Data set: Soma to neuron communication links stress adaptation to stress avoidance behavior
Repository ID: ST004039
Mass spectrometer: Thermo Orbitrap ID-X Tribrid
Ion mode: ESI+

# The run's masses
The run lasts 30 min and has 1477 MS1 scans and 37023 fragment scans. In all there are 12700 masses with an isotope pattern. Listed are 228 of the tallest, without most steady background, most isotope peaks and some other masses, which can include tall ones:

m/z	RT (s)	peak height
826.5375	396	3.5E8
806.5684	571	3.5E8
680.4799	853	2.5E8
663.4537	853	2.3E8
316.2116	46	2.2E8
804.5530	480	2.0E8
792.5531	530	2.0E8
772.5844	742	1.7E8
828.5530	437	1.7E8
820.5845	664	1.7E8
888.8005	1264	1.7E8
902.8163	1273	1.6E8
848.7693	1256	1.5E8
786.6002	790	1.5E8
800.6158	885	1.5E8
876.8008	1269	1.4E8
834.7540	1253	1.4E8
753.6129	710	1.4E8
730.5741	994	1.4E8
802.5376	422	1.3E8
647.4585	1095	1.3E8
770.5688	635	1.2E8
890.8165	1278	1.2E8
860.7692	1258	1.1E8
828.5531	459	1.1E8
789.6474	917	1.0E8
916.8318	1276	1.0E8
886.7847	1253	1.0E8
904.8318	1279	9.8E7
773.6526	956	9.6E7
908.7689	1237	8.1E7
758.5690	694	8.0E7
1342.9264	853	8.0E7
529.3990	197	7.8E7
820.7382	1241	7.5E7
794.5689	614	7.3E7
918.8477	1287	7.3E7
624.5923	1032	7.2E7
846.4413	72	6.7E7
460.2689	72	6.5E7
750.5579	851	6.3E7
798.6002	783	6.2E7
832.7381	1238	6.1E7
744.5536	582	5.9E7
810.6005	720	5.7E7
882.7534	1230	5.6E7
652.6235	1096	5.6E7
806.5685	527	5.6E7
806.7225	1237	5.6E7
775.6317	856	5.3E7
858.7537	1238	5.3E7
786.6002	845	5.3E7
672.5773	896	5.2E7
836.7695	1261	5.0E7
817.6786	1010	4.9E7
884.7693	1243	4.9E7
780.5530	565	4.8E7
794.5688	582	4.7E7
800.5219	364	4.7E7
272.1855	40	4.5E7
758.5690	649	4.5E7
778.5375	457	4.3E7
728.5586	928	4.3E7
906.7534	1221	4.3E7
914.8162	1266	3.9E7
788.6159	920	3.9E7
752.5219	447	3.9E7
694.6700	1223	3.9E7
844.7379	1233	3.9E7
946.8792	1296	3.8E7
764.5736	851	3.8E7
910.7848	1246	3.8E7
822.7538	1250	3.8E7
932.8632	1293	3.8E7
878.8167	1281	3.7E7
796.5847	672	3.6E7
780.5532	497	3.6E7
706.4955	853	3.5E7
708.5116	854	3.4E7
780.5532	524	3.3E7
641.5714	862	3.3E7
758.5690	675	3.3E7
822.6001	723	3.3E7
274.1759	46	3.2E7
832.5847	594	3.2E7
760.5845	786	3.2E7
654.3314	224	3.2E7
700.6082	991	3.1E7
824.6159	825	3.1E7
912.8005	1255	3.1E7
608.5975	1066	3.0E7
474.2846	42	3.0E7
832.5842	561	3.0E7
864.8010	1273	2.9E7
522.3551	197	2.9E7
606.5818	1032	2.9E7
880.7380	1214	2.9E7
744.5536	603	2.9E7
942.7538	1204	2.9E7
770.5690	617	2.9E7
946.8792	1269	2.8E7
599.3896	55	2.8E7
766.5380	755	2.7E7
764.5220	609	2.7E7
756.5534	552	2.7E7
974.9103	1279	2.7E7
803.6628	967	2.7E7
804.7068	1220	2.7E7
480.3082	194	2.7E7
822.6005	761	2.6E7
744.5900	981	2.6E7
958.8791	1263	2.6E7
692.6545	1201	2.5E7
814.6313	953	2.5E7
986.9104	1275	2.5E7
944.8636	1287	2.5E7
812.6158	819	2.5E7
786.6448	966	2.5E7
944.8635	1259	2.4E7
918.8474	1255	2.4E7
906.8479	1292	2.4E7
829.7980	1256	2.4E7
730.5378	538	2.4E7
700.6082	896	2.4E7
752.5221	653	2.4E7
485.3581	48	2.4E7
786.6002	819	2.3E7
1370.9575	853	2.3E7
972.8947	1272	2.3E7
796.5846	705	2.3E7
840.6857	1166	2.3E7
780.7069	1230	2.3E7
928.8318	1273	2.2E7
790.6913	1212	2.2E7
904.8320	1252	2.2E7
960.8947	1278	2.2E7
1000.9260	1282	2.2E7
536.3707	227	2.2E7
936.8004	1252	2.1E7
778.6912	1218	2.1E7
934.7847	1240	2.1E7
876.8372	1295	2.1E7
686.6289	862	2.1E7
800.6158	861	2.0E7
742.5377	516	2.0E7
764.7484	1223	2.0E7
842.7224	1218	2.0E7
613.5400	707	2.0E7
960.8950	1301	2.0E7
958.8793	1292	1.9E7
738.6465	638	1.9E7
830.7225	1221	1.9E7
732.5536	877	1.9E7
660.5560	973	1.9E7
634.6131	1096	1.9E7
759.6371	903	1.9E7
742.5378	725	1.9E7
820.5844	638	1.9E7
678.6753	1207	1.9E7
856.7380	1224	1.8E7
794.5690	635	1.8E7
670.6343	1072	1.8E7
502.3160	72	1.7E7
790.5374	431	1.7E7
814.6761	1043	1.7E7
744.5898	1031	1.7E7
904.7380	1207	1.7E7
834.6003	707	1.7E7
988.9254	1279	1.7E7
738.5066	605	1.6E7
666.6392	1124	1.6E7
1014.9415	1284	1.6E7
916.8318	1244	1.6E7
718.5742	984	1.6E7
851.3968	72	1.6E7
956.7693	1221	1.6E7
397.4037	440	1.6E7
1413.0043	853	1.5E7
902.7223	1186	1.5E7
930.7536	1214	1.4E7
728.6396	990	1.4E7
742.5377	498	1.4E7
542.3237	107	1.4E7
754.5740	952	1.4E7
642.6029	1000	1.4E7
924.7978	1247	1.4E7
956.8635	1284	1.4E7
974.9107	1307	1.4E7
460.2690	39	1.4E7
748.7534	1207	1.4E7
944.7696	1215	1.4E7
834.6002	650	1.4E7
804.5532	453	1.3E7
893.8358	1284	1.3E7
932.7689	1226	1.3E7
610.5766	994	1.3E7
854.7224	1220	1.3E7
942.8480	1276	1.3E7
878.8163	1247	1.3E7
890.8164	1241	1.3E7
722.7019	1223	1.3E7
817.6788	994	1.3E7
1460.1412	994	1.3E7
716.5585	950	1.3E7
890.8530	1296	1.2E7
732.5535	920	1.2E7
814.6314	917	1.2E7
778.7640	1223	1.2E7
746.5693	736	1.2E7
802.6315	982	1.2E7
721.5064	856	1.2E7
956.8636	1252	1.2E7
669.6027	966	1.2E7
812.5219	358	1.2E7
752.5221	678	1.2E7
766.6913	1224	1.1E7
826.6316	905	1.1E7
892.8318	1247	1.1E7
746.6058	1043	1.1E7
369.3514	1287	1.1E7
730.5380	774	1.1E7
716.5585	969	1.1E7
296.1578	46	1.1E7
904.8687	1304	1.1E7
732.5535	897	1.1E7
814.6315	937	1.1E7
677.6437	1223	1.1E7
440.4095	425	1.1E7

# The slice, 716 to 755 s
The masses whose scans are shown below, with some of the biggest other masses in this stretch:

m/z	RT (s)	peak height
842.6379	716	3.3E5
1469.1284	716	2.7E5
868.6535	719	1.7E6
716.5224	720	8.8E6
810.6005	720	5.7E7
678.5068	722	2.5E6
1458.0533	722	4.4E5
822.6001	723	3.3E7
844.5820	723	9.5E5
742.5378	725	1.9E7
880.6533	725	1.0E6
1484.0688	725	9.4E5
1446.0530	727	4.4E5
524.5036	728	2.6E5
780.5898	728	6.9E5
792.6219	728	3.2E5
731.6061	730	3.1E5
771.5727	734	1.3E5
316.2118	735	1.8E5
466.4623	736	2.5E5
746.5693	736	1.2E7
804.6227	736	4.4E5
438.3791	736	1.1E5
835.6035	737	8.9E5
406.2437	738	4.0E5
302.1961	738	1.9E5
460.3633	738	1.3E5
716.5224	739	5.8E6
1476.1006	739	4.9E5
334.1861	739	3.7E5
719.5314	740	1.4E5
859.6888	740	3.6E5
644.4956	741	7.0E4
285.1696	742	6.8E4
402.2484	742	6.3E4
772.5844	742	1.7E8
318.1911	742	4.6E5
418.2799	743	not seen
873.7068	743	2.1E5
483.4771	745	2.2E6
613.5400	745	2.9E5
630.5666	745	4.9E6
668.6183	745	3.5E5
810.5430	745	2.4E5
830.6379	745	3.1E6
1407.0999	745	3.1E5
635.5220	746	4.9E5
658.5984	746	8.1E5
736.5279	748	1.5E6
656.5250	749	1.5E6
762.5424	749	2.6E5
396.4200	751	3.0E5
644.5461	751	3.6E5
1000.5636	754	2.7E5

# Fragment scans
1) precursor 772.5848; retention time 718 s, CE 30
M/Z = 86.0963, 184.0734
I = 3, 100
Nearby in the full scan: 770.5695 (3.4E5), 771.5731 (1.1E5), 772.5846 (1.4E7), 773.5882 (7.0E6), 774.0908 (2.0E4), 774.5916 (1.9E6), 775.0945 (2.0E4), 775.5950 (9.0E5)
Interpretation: Likely formula C43H82NO8P ([M+H]+, ion C43H83NO8P+).
Assigned peaks: 184.0734 C5H15NO4P+

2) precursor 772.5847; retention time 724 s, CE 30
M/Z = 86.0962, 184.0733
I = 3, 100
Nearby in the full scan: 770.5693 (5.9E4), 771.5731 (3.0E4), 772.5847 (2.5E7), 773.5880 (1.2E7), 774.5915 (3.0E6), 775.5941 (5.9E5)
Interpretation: Likely formula C43H82NO8P ([M+H]+, ion C43H83NO8P+). Likely class: Glycerophospholipids.
Assigned peaks: 184.0733 C5H15NO4P+

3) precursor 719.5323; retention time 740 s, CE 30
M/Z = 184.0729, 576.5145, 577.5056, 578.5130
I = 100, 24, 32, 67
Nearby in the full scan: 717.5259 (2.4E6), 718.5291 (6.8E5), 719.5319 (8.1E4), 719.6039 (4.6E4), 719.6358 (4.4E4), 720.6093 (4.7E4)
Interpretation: Ion formula probably C38H76N2O8P+. The spectrum may be mixed.
Assigned peaks: 184.0729 C5H15NO4P+; 577.5056 C32H70N2O4P+ (loss of C6H6O4); 578.5130 C36H68NO4+ (loss of C2H8NO4P)

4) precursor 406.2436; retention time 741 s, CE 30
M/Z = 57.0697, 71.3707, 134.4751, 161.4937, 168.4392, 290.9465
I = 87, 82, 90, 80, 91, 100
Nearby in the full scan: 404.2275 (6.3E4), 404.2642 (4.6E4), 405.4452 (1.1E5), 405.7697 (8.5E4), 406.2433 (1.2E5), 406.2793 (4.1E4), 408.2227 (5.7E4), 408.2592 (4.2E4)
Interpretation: Ion formula probably C19H36NO8+. A better scan would help confirm this. Much of the strong signal is not assigned to this ion. The spectrum may be mixed.

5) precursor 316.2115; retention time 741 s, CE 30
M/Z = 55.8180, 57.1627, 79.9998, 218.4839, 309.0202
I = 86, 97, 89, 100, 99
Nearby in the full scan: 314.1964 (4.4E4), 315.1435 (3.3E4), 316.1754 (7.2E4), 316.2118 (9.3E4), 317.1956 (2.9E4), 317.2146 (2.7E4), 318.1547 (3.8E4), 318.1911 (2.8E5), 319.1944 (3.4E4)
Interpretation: Ion formula probably C16H30NO5+. A better scan would help confirm this. Much of the strong signal is not assigned to this ion.

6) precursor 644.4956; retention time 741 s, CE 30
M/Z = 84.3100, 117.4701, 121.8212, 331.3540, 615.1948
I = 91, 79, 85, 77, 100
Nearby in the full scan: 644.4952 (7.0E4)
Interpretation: Ion formula probably C32H70NO11+. A better scan would help confirm this. Much of the strong signal is not assigned to this ion.

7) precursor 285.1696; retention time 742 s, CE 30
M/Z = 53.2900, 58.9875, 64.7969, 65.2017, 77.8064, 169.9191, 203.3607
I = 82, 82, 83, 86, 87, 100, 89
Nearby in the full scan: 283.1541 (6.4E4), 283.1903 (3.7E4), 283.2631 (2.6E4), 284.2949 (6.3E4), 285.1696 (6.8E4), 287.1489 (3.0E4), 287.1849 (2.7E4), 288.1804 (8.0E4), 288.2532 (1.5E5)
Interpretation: Ion formula probably C15H25O5+. This ion alone may not settle the call. Much of the strong signal is not assigned to this ion.

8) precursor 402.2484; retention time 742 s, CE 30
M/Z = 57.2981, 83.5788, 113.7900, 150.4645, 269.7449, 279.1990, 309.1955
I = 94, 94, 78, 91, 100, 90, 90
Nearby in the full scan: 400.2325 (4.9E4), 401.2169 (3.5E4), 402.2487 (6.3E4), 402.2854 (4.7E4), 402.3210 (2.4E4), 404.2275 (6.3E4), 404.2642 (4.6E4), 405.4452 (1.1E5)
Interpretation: Ion formula probably C20H36NO7+. This ion alone may not settle the call. Much of the strong signal is not assigned to this ion. The spectrum may be mixed.

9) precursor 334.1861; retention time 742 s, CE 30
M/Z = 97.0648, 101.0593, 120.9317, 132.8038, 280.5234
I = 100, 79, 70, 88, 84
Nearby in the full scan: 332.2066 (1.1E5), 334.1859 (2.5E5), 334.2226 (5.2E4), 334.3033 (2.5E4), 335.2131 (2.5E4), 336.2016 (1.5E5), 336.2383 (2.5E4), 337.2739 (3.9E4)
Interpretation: Ion formula probably C15H28NO7+. A better scan would help confirm this. Much of the strong signal is not assigned to this ion.

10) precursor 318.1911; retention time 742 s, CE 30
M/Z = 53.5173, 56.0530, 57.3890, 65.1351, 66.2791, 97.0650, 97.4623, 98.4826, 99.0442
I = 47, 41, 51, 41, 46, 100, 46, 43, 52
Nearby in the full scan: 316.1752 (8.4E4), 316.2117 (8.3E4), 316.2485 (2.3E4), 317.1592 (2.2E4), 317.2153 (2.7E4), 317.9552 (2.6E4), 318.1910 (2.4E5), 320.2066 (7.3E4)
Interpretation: Ion formula probably C15H28NO6+. Much of the strong signal is not assigned to this ion.

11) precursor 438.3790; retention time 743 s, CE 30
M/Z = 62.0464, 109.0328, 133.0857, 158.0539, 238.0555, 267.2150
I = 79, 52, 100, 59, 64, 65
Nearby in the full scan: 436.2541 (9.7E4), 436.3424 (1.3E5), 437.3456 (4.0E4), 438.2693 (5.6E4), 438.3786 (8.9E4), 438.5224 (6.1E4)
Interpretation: Ion formula probably C23H52NO6+. A better scan would help confirm this. Much of the strong signal is not assigned to this ion. The spectrum may be mixed.

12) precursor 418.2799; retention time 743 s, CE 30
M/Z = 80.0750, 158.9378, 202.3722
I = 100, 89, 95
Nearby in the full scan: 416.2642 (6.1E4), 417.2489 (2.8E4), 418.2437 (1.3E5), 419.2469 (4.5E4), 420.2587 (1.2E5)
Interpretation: Ion formula probably C21H40NO7+. A better scan would help confirm this. Much of the strong signal is not assigned to this ion.

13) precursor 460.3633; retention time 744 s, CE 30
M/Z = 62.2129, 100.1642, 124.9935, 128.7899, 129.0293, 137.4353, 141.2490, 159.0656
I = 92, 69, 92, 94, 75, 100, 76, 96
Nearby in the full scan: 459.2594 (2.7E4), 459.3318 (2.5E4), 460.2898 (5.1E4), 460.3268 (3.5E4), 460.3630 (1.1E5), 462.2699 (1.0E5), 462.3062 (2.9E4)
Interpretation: Ion formula C25H50NO6+; adduct and structure open. A better scan would help confirm this. Much of the strong signal is not assigned to this ion.

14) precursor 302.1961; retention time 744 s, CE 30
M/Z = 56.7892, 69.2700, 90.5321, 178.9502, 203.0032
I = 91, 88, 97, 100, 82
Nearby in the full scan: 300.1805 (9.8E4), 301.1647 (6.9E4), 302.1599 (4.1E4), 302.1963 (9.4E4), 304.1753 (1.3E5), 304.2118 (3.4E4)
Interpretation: Ion formula probably C15H28NO5+. A better scan would help confirm this. Much of the strong signal is not assigned to this ion.

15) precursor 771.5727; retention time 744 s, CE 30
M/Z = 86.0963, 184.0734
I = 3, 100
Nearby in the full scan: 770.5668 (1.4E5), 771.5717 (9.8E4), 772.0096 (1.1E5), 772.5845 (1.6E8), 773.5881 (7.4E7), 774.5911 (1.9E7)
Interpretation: Tentatively PE-NMe2(18:2(9Z,12Z)/18:1(9Z)), CCCCCC=CCC=CCCCCCCCC(=O)OCC(COP(=O)(O)OCCN(C)C)OC(=O)CCCCCCCC=CCCCCCCCC or a related isomer (C43H80NO8P, [M+H]+). Likely class: Glycerophospholipids. What was isolated is the M+1 isotope of that ion. The spectrum may be mixed.

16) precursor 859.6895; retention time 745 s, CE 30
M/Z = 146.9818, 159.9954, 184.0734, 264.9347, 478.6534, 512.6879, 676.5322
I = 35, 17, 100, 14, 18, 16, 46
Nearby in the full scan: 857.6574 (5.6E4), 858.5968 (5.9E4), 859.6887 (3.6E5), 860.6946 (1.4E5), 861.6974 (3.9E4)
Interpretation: Ion formula probably C48H96N2O8P+. A better scan would help confirm this.

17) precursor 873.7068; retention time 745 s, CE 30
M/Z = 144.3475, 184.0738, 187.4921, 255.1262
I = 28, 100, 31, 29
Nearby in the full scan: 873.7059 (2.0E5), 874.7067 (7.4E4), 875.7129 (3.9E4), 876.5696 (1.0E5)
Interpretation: Ion formula probably C49H98N2O8P+.
Assigned peaks: 184.0738 C5H15NO4P+

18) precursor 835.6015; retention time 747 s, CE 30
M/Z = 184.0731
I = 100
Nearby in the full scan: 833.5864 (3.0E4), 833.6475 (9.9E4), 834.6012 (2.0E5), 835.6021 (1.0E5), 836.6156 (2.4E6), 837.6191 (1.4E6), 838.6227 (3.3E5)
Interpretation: A weak lead: PC 40:6, C48H84NO8P, [M+H]+. What was isolated is the M+1 isotope of that ion.

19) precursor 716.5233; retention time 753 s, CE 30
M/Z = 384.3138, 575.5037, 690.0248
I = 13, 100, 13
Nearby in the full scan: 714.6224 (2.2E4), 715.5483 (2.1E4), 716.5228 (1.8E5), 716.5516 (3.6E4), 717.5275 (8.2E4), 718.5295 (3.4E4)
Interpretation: Ion formula C39H75NO8P+; adduct and structure open. Likely class: Glycerophospholipids. A better scan would help confirm this.
Assigned peaks: 575.5037 C37H67O4+ (loss of C2H8NO4P)

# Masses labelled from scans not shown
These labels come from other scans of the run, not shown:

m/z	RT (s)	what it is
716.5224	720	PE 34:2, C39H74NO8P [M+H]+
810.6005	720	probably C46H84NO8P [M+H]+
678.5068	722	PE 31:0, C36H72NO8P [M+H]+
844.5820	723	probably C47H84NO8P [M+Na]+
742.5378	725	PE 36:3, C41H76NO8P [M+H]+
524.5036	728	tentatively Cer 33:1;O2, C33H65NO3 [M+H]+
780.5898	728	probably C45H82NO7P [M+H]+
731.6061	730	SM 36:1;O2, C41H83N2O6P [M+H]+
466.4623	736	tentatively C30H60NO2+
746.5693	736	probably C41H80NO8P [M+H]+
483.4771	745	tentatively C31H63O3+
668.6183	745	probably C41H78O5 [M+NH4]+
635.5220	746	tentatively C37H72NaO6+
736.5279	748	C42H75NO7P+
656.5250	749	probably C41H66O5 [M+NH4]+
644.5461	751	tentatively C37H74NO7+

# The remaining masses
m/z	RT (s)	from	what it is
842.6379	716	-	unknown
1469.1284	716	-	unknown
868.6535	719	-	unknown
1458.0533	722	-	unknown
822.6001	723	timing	probably [M+H]+ of the molecule that gives 844.5820 (C47H84NO8P)
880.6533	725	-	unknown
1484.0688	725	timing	probably [2M+H]+ of the molecule that gives 742.5378 (PE 36:3)
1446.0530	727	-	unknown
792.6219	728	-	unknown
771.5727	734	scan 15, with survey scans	probably an isotope peak of 770.5691
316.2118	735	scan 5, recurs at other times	tentatively C16H30NO5+ (the spectrum may be mixed) (perhaps background, or a peak's tail)
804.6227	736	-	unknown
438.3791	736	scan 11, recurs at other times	tentatively C23H52NO6+ (the spectrum may be mixed) (perhaps background, or a peak's tail)
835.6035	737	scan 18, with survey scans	probably an isotope peak of 834.6006
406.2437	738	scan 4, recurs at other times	tentatively C19H36NO8+ (the spectrum may be mixed) (perhaps background, or a peak's tail)
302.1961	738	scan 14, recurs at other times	tentatively C15H28NO5+ (the spectrum may be mixed) (perhaps background, or a peak's tail)
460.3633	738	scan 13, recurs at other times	probably C25H50NO6+ (the spectrum may be mixed) (perhaps background, or a peak's tail)
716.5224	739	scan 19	probably C39H75NO8P+
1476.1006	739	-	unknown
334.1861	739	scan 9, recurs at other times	tentatively C15H28NO7+ (the spectrum may be mixed) (perhaps background, or a peak's tail)
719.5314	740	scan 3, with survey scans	probably an isotope peak of 716.5224, and not the ion that its scan alone suggests
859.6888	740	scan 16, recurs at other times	tentatively C48H96N2O8P+ (perhaps background, or a peak's tail)
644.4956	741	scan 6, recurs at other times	tentatively C32H70NO11+ (the spectrum may be mixed) (perhaps background, or a peak's tail)
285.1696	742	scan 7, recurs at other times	tentatively C15H25O5+ (the spectrum may be mixed) (perhaps background, or a peak's tail)
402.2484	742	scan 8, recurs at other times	tentatively C20H36NO7+ (the spectrum may be mixed) (perhaps background, or a peak's tail)
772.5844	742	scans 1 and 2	probably C43H82NO8P [M+H]+
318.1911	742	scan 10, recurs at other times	tentatively C15H28NO6+ (the spectrum may be mixed) (perhaps background, or a peak's tail)
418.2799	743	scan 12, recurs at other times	tentatively C21H40NO7+ (the spectrum may be mixed) (not in the survey scan, so doubtful) (perhaps background, or a peak's tail)
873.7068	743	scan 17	tentatively C49H98N2O8P+
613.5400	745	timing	probably [M+H]+ of the molecule that gives 635.5220 (tentatively C37H72O6)
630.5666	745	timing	probably [M+NH4]+ of the molecule that gives 635.5220 (tentatively C37H72O6)
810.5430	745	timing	probably [M+K]+ of the molecule that gives 772.5844 (C43H82NO8P)
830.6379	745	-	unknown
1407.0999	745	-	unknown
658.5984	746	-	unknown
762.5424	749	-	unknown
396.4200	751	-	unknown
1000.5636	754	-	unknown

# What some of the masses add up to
- At 723 s, 2 masses probably come from one molecule, C47H84NO8P: 844.5820 [M+Na]+ and 822.6001 [M+H]+.
- At 725 s, 2 masses probably come from one molecule, PE 36:3 (C41H76NO8P): 742.5378 [M+H]+ and 1484.0688 [2M+H]+.
- At 742 s, 2 masses probably come from one molecule, C43H82NO8P: 772.5844 [M+H]+ and 810.5430 [M+K]+.
- At 746 s, 3 masses probably come from one molecule, C37H72O6: 635.5220 [M+Na]+, 613.5400 [M+H]+ and 630.5666 [M+NH4]+.